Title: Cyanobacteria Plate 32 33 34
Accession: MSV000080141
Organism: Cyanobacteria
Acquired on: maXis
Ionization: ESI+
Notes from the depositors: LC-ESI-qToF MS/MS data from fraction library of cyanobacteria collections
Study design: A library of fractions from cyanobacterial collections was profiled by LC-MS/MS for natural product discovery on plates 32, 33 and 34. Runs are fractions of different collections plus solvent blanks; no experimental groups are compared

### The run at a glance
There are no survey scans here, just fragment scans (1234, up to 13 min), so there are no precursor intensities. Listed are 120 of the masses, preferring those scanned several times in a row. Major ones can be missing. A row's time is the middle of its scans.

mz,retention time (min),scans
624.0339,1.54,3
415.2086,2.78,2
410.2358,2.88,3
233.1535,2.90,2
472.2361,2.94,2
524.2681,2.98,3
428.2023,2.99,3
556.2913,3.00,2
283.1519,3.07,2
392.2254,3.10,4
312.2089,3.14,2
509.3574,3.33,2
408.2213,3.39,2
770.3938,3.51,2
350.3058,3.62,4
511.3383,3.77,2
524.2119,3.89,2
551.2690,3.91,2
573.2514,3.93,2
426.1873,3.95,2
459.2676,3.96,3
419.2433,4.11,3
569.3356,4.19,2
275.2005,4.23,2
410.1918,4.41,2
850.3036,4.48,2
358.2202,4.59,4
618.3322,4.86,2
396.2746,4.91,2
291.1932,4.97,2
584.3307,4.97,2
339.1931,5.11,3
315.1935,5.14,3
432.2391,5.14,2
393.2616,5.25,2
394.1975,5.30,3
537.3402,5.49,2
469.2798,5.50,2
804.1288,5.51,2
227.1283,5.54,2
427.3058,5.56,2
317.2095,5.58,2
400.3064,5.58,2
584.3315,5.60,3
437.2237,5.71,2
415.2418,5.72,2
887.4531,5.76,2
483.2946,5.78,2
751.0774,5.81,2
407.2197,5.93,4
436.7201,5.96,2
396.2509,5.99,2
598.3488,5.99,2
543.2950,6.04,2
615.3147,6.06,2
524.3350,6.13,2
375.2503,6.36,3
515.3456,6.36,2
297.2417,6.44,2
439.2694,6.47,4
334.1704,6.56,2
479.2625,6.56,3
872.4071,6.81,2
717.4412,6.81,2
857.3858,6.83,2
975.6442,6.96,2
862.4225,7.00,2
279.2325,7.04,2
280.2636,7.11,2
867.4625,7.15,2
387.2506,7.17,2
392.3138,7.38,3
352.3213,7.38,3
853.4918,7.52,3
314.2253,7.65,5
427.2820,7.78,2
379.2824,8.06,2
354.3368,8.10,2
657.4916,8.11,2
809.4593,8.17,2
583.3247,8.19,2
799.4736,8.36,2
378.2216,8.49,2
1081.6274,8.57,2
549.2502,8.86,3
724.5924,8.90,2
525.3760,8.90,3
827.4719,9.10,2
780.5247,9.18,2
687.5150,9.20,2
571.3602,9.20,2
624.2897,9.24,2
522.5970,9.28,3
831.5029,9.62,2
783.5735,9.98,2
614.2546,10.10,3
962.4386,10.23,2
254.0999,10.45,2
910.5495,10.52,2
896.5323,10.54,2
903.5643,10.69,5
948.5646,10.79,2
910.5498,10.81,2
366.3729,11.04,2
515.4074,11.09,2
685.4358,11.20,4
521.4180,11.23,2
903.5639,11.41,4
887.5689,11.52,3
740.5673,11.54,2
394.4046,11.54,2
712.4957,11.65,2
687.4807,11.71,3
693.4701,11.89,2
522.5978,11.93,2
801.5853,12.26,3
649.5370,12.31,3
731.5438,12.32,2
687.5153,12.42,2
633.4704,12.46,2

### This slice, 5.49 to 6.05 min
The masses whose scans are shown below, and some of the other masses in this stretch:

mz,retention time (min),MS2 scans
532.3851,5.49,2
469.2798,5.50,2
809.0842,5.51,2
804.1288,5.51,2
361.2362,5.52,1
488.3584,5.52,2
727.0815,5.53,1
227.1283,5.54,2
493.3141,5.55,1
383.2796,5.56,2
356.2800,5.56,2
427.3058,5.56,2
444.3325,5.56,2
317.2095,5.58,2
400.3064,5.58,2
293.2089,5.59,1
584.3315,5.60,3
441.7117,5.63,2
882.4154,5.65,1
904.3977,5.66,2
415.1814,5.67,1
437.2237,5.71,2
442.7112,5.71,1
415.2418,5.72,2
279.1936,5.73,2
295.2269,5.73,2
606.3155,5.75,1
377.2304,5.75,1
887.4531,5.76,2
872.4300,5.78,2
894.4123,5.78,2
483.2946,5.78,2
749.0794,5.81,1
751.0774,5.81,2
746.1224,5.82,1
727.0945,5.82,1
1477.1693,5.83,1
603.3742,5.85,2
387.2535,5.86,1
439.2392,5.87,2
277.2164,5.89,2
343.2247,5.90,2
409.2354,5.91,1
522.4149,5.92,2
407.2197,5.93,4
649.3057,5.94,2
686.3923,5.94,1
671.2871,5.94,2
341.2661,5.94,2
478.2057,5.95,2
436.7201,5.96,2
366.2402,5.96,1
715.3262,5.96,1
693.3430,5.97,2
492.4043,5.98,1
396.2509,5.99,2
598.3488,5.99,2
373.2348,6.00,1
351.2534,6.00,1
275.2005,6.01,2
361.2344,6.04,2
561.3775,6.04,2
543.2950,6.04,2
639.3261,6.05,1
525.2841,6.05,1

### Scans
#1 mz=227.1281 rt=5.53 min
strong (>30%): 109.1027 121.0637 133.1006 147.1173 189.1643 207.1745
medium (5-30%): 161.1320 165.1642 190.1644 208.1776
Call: Ion formula C12H19O4+; adduct and structure open. Much of the strong signal is not assigned to this ion.

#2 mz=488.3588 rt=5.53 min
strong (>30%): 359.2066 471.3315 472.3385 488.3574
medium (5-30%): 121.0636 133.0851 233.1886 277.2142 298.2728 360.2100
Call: Likely CC(C)(C)CC(C)(C)c1ccc(OCCOCCOCCOCCOCCOCCO)cc1 (C26H46O7, [M+NH4]+). (p = 0.74).
Fragment ions: 233.1886 = C16H25O+ (piece *CCOc1ccc(C(C)(C)CC(C)(C)C)cc1); 298.2728 = C18H36NO2+; 359.2066 = C18H31O7+ (piece *c1ccc(OCCOCCOCCOCCOCCOCCO)cc1); 471.3315 = C26H47O7+ (NH3 lost); 488.3574 = C26H50NO7+ (precursor)
Chance of each structure for C26H46O7 [M+NH4]+: CC(C)(C)CC(C)(C)c1ccc(OCCOCCOCCOCCOCCOCCO)cc1 0.74; other 0.26

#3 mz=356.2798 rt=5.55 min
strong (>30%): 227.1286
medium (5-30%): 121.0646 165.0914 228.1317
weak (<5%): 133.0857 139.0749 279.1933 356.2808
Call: Tentatively CC(C)(C)CC(C)(C)c1ccc(OCCOCCOCCO)cc1 (C20H34O4, [M+NH4]+). (p = 0.63).
Fragment ions: 121.0646 = C8H9O+; 165.0914 = C10H13O2+; 227.1286 = C12H19O4+; 356.2808 = C20H38NO4+ (precursor)
Chance of each structure for C20H34O4 [M+NH4]+: CC(C)(C)CC(C)(C)c1ccc(OCCOCCOCCO)cc1 0.63; CCCCCC(C)(C)c1ccc(OCCOCCOCCO)cc1 0.06; other 0.31

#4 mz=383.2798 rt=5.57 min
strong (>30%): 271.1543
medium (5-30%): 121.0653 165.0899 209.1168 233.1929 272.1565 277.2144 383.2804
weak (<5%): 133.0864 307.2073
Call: Tentatively Triton X-45(n=4), CC(C)(C)CC(C)(C)c1ccc(OCCOCCOCCOCCO)cc1 (C22H38O5, [M+H]+). (p = 0.67).
Fragment ions: 121.0653 = C8H9O+; 165.0899 = C10H13O2+; 209.1168 = C12H17O3+; 271.1543 = C14H23O5+; 277.2144 = C18H29O2+; 383.2804 = C22H39O5+ (precursor)
Chance of each structure for C22H38O5 [M+H]+: Triton X-45(n=4), CC(C)(C)CC(C)(C)c1ccc(OCCOCCOCCOCCO)cc1 0.67; CCCCCC(C)(C)c1ccc(OCCOCCOCCOCCO)cc1 0.04; other 0.29

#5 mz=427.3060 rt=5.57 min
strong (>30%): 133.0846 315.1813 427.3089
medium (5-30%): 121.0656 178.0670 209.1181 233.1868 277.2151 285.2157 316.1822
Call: Ion formula probably C24H43O6+. (p = 0.76).
Fragment ions: 121.0656 = C8H9O+; 209.1181 = C12H17O3+; 277.2151 = C18H29O2+; 315.1813 = C16H27O6+; 427.3089 = C24H43O6+ (precursor)
Chance of each structure for C24H42O6 [M+H]+: CCCCC(CCC)OCCOCCOCCOCCOCCOc1ccccc1 0.29; CC(C)(C)CC(C)(C)c1ccc(OCCOCCOCCOCCOCCO)cc1 0.13; CCCCCCCCc1ccc(OCCOCCOCCOCCOCCO)cc1 0.07; CCCCCCCCOCCOCCOCCOCCOCCOc1ccccc1 0.07; CCCCCC(C)(C)c1ccc(OCCOCCOCCOCCOCCO)cc1 0.04; other 0.40

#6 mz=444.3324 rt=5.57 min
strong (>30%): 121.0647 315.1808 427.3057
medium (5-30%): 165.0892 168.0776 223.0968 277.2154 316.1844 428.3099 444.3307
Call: Ion formula probably C24H46NO6+. (p = 0.88).
Fragment ions: 121.0647 = C8H9O+; 168.0776 = C9H12O3+•; 223.0968 = C12H15O4+; 315.1808 = C16H27O6+; 427.3057 = C24H43O6+ (NH3 lost); 444.3307 = C24H46NO6+ (precursor)

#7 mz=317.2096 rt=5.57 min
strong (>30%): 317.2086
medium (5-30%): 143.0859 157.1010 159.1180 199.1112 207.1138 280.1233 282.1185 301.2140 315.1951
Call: Ion formula C20H29O3+; adduct and structure open. A better scan would help confirm this.

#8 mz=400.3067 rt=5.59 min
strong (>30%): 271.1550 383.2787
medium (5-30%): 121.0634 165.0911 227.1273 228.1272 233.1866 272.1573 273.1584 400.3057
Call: Appears at about the same time as scan 4, and together they fit one molecule, C22H38O5, as [M+H]+ there and [M+NH4]+ here. Tentatively Triton X-45(n=4), CC(C)(C)CC(C)(C)c1ccc(OCCOCCOCCOCCO)cc1 (C22H38O5, [M+NH4]+). (p = 0.65). Class: Benzene and substituted derivatives.
Fragment ions: 165.0911 = C10H13O2+; 227.1273 = C12H19O4+; 271.1550 = C14H23O5+; 383.2787 = C22H39O5+ (NH3 lost); 400.3057 = C22H42NO5+ (precursor)
Chance of each structure for C22H38O5 [M+NH4]+: Triton X-45(n=4), CC(C)(C)CC(C)(C)c1ccc(OCCOCCOCCOCCO)cc1 0.65; CCCCCC(C)(C)c1ccc(OCCOCCOCCOCCO)cc1 0.03; other 0.32

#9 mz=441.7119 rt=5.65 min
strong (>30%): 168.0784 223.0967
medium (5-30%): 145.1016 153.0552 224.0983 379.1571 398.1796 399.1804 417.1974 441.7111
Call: Low-mass fragments fit 153.0552 C8H9O3+, 145.1016 C11H13+.

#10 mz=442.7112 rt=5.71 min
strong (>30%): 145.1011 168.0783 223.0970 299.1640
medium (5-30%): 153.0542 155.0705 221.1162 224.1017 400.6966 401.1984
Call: Low-mass fragments fit 145.1011 C11H13+.

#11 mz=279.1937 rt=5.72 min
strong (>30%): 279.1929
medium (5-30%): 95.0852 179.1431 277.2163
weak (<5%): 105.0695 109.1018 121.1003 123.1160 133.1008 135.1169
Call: Low-mass fragments fit 135.1169 C10H15+, 133.1008 C10H13+, 109.1018 C8H13+, 105.0695 C8H9+, 95.0852 C7H11+.

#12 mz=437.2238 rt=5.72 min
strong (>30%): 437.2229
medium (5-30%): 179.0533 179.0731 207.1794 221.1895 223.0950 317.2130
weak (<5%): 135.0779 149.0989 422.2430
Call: Level 4: C19H30FN8OS+.
Fragment ions: 149.0989 = C7H17OS+; 179.0533 = C10H11OS+; 179.0731 = C8H8FN4+; 223.0950 = C13H16FS+; 437.2229 = C19H30FN8OS+ (precursor)

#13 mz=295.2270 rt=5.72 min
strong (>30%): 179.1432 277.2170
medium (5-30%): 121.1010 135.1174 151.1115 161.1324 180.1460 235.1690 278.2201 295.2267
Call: Lipid FA 18:3;O (C18H30O3, [M+H]+), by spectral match. Only the carbons, unsaturation and extra oxygens of the chain are known.
Fragment ions: 121.1010 = C9H13+; 135.1174 = C10H15+; 151.1115 = C10H15O+; 161.1324 = C12H17+; 179.1432 = C12H19O+; 235.1690 = C15H23O2+ (C3H8O lost); 277.2170 = C18H29O2+ (H2O lost); 295.2267 = C18H31O3+ (precursor)

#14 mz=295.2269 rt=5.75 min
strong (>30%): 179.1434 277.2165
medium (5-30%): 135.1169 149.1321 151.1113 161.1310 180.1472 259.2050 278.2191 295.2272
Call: C18H30O3, seen as [M+H]+: FA 18:3;O.
Fragment ions: 135.1169 = C10H15+; 149.1321 = C11H17+; 151.1113 = C10H15O+; 179.1434 = C12H19O+; 259.2050 = C18H27O+ (2 H2O lost); 277.2165 = C18H29O2+ (H2O lost); 295.2272 = C18H31O3+ (precursor)

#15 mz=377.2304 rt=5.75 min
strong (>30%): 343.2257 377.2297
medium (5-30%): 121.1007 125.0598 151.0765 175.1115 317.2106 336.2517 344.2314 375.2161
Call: Ion formula probably C20H34NaO5+. A better scan would help confirm this.

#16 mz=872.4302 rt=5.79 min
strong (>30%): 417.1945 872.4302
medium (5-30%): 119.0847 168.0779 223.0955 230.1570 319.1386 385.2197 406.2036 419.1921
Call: Not annotated.

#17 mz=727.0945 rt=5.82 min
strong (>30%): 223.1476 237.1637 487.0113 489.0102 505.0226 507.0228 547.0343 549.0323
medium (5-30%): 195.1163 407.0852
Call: Unassigned.

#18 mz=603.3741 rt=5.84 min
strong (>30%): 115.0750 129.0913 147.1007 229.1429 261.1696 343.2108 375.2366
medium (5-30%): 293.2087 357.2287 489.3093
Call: Low-mass fragments fit 129.0913 C7H13O2+.

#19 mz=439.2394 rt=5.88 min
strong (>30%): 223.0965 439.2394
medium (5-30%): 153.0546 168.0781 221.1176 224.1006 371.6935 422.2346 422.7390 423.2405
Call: Not annotated.

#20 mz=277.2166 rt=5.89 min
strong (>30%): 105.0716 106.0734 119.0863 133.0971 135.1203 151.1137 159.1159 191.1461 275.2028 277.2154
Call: Likely formula C18H28O2 ([M+H]+, ion C18H29O2+). Much of the strong signal is not assigned to this ion.

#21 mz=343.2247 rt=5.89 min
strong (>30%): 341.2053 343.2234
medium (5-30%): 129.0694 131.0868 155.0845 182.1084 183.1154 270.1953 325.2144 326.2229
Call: Ion formula probably C20H32NaO3+. (p = 0.84).
Fragment ions: 129.0694 = C10H9+; 155.0845 = C12H11+; 182.1084 = C14H14+•; 270.1953 = C17H27NaO+•; 325.2144 = C20H30NaO2+ (H2O lost); 326.2229 = C20H31NaO2+•; 343.2234 = C20H32NaO3+ (precursor)

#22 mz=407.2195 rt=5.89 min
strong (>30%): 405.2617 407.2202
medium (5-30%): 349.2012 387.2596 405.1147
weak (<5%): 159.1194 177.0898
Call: Ion formula probably C24H32NaO4+. A better scan would help confirm this. Much of the strong signal is not assigned to this ion.

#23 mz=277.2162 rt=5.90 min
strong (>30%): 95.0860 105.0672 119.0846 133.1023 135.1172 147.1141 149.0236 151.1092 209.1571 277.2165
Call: Likely formula C18H28O2 ([M+H]+, ion C18H29O2+). Much of the strong signal is not assigned to this ion.

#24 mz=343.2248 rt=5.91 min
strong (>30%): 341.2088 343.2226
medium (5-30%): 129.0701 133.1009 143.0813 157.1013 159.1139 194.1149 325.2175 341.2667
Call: Ion formula probably C20H32NaO3+.

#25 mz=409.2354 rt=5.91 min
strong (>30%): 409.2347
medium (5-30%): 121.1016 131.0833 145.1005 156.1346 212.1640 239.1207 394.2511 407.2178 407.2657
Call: Ion formula C24H34NaO4+; adduct and structure open. Another ion of the same compound would help confirm this.

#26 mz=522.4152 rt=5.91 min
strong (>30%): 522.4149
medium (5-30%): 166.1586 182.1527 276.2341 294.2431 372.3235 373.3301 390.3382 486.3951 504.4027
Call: Likely formula C31H55NO5 ([M+H]+, ion C31H56NO5+). (p = 0.88).
Fragment ions: 166.1586 = C11H20N+; 182.1527 = C11H20NO+; 294.2431 = C18H32NO2+; 373.3301 = C22H45O4+; 390.3382 = C25H44NO2+; 486.3951 = C31H52NO3+ (2 H2O lost); 504.4027 = C31H54NO4+ (H2O lost); 522.4149 = C31H56NO5+ (precursor)

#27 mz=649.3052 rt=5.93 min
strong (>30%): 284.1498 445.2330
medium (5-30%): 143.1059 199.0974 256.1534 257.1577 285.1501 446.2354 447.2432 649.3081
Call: Likely formula C35H44N4O6S ([M+H]+, ion C35H45N4O6S+). (p = 0.86).
Fragment ions: 143.1059 = C8H15O2+; 256.1534 = C13H22NO4+; 284.1498 = C14H22NO5+; 649.3081 = C35H45N4O6S+ (precursor)

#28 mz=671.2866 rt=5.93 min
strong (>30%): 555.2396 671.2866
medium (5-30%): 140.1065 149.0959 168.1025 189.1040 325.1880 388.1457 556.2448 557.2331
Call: Appears at about the same time as scan 27, and together they fit one molecule, C35H44N4O6S, as [M+H]+ there and [M+Na]+ here. That would make the ion C35H44N4NaO6S+.
Fragment ions: 140.1065 = C8H14NO+; 149.0959 = C10H13O+; 168.1025 = C9H14NO2+; 671.2866 = C35H44N4NaO6S+ (precursor)

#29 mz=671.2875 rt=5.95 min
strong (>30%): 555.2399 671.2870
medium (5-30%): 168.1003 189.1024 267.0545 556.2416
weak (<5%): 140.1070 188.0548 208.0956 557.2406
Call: Appears at about the same time as scan 27, and together they fit one molecule, C35H44N4O6S, as [M+H]+ there and [M+Na]+ here. The ion is then C35H44N4NaO6S+.
Fragment ions: 140.1070 = C8H14NO+; 188.0548 = C7H10NO5+; 189.1024 = C11H13N2O+; 671.2870 = C35H44N4NaO6S+ (precursor)

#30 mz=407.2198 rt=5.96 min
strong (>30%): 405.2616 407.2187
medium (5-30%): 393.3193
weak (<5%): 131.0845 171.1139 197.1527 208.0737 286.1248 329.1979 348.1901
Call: Ion formula probably C24H32NaO4+. A better scan would help confirm this.

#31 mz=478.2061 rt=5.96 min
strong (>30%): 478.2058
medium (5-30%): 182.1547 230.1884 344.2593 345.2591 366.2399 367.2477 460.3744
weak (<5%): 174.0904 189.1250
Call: Unassigned.

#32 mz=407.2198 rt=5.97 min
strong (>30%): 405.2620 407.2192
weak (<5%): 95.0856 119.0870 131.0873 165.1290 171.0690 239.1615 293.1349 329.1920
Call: Likely formula C24H32O4 ([M+Na]+, ion C24H32NaO4+).

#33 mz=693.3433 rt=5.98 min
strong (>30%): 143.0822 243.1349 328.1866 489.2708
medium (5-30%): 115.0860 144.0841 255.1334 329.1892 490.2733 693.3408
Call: Low-mass fragments fit 115.0860 C5H11N2O+.

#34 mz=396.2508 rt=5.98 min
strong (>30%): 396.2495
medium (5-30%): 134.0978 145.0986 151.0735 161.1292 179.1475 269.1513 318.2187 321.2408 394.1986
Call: Ion formula C23H35NNaO3+; adduct and structure open. Another ion of the same compound would help confirm this. (p = 0.93).
Fragment ions: 151.0735 = C7H12NaO2+; 269.1513 = C16H22NaO2+; 318.2187 = C21H29NNa+ (C2H6O3 lost); 396.2495 = C23H35NNaO3+ (precursor)

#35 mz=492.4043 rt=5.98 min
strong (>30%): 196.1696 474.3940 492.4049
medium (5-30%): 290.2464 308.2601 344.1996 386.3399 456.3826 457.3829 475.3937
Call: Likely formula C30H53NO4 ([M+H]+, ion C30H54NO4+). (p = 0.72).
Fragment ions: 196.1696 = C12H22NO+; 290.2464 = C19H32NO+; 308.2601 = C19H34NO2+; 386.3399 = C26H44NO+; 456.3826 = C30H50NO2+ (2 H2O lost); 474.3940 = C30H52NO3+ (H2O lost); 492.4049 = C30H54NO4+ (precursor)

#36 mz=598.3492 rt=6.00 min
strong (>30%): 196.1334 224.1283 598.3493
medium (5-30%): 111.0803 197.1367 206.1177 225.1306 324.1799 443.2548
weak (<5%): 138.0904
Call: Ranked ion formulas (unconfirmed): C33H48N3O7+ 0.20.

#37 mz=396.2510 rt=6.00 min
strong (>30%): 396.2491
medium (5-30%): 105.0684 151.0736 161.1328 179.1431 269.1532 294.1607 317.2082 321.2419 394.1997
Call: Ion formula C23H35NNaO3+; adduct and structure open. Another ion of the same compound would help confirm this. (p = 0.90).
Fragment ions: 151.0736 = C7H12NaO2+; 161.1328 = C12H17+; 179.1431 = C12H19O+; 269.1532 = C18H21O2+; 294.1607 = C18H23NaO2+•; 317.2082 = C18H30NaO3+ (C5H5N lost); 396.2491 = C23H35NNaO3+ (precursor)

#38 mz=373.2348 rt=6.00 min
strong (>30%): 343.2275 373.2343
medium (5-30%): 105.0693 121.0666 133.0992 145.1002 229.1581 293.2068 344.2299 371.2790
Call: Likely formula C21H34O4 ([M+Na]+, ion C21H34NaO4+). (p = 1.00).
Fragment ions: 105.0693 = C8H9+; 145.1002 = C11H13+; 229.1581 = C16H21O+; 293.2068 = C16H30NaO3+ (C5H4O lost); 373.2343 = C21H34NaO4+ (precursor)
Chance of each structure for C21H34O4 [M+Na]+: Tetrahydrocorticosterone, CC12CC(O)C3C(CCC4CC(O)CCC43C)C1CCC2C(=O)CO 0.39; Tetrahydrodeoxycortisol, CC12CCC(O)CC1CCC1C2CCC2(C)C1CCC2(O)C(=O)CO 0.10; Pregnanetriolone, CC(O)C1(O)CCC2C3CCC4CC(O)CCC4(C)C3C(=O)CC21C 0.08; CC1(C)OCCC2(C)C(CCC3(C)C2CCC2(O)C(=O)CCC23C)O1 0.06; other 0.37

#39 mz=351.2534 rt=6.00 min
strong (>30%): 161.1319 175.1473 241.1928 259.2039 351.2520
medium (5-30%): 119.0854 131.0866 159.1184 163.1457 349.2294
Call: Appears at about the same time as scan 38, and together they fit one molecule, C21H34O4, as [M+Na]+ there and [M+H]+ here. The ion is then C21H35O4+.
Fragment ions: 119.0854 = C9H11+; 161.1319 = C12H17+; 175.1473 = C13H19+; 259.2039 = C18H27O+ (C3H8O3 lost); 351.2520 = C21H35O4+ (precursor)

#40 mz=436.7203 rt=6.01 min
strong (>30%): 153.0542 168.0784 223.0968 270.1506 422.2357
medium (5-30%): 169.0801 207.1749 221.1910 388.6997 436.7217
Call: Unknown.

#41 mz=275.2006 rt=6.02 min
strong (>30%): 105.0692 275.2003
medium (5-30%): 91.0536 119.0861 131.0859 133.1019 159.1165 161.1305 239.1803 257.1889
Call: Ion formula C18H27O2+; adduct and structure open. (p = 1.00).
Fragment ions: 91.0536 = C7H7+; 105.0692 = C8H9+; 119.0861 = C9H11+; 131.0859 = C10H11+; 133.1019 = C10H13+; 159.1165 = C12H15+; 239.1803 = C18H23+ (2 H2O lost); 257.1889 = C18H25O+ (H2O lost); 275.2003 = C18H27O2+ (precursor)

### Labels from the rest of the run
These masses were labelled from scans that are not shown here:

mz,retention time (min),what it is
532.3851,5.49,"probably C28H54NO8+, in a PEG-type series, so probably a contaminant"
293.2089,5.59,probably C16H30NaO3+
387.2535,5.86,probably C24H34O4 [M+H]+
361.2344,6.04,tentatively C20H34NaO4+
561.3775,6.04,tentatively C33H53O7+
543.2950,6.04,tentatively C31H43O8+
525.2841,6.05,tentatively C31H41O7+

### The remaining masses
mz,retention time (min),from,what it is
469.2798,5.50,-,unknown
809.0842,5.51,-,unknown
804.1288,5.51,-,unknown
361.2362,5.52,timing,"probably [M+Na]+ of the molecule that gives 356.2800 (tentatively CC(C)(C)CC(C)(C)c1ccc(OCCOCCOCCO)cc1), usually a lab contaminant"
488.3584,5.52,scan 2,"likely CC(C)(C)CC(C)(C)c1ccc(OCCOCCOCCOCCOCCOCCO)cc1, C26H46O7 [M+NH4]+, usually a lab contaminant"
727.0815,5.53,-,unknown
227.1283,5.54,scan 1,probably C12H19O4+ (the spectrum may be mixed)
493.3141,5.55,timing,"probably [M+Na]+ of the molecule that gives 488.3584 (C26H46O7), usually a lab contaminant"
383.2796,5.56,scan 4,"tentatively Triton X-45(n=4), C22H38O5 [M+H]+, usually a lab contaminant"
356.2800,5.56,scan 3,"tentatively CC(C)(C)CC(C)(C)c1ccc(OCCOCCOCCO)cc1, C20H34O4 [M+NH4]+, usually a lab contaminant"
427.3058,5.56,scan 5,tentatively C24H43O6+
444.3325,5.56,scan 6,"tentatively C24H46NO6+, in a PEG-type series, so probably a contaminant"
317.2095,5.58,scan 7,probably C20H29O3+
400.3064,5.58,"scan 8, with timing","probably [M+NH4]+ of the molecule that gives 383.2796 (tentatively Triton X-45(n=4)), usually a lab contaminant"
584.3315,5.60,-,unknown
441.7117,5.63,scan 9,unknown
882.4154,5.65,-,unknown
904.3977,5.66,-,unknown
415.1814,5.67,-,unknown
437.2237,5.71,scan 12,C19H30FN8OS+
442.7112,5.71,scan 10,unknown
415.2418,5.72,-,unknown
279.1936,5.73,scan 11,unknown
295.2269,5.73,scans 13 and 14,"putatively FA 18:3;O, C18H30O3 [M+H]+"
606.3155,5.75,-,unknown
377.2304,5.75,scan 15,tentatively C20H34NaO5+
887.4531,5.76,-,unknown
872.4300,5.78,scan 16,unknown
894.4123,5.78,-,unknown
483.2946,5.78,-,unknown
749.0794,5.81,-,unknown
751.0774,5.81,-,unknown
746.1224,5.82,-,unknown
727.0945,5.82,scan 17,unknown
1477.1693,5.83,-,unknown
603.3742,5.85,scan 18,unknown
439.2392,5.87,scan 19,unknown
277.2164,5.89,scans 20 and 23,probably C18H28O2 [M+H]+ (the spectrum may be mixed)
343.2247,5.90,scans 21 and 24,tentatively C20H32NaO3+
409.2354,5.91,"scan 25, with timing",probably [M+Na]+ of the molecule that gives 387.2535 (C24H34O4)
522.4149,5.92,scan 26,probably C31H55NO5 [M+H]+
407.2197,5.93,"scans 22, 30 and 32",probably C24H32O4 [M+Na]+
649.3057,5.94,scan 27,probably C35H44N4O6S [M+H]+
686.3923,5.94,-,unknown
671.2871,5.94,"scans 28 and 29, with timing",probably [M+Na]+ of the molecule that gives 649.3057 (C35H44N4O6S)
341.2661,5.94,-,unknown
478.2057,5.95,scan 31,unknown
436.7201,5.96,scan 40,unknown
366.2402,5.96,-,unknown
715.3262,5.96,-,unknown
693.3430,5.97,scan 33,unknown
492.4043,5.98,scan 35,probably C30H53NO4 [M+H]+
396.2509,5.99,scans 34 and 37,probably C23H35NNaO3+
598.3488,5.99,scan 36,unknown
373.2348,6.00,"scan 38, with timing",probably [M+Na]+ of the molecule that gives 351.2534 (C21H34O4)
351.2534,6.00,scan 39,probably C21H34O4 [M+H]+
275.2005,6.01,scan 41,C18H27O2+
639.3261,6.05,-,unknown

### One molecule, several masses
- At 5.52 min, 2 masses probably come from one molecule, likely CC(C)(C)CC(C)(C)c1ccc(OCCOCCOCCOCCOCCOCCO)cc1 (C26H46O7), usually a lab contaminant: 488.3584 [M+NH4]+ and 493.3141 [M+Na]+.
- At 5.56 min, 2 masses probably come from one molecule, tentatively Triton X-45(n=4) (C22H38O5), usually a lab contaminant: 383.2796 [M+H]+ and 400.3064 [M+NH4]+.
- At 5.56 min, 2 masses probably come from one molecule, tentatively CC(C)(C)CC(C)(C)c1ccc(OCCOCCOCCO)cc1 (C20H34O4), usually a lab contaminant: 356.2800 [M+NH4]+ and 361.2362 [M+Na]+.
- At 5.86 min, 2 masses probably come from one molecule, C24H34O4: 387.2535 [M+H]+ and 409.2354 [M+Na]+.
- At 5.94 min, 2 masses probably come from one molecule, C35H44N4O6S: 649.3057 [M+H]+ and 671.2871 [M+Na]+.
- At 6.00 min, 2 masses probably come from one molecule, C21H34O4: 351.2534 [M+H]+ and 373.2348 [M+Na]+.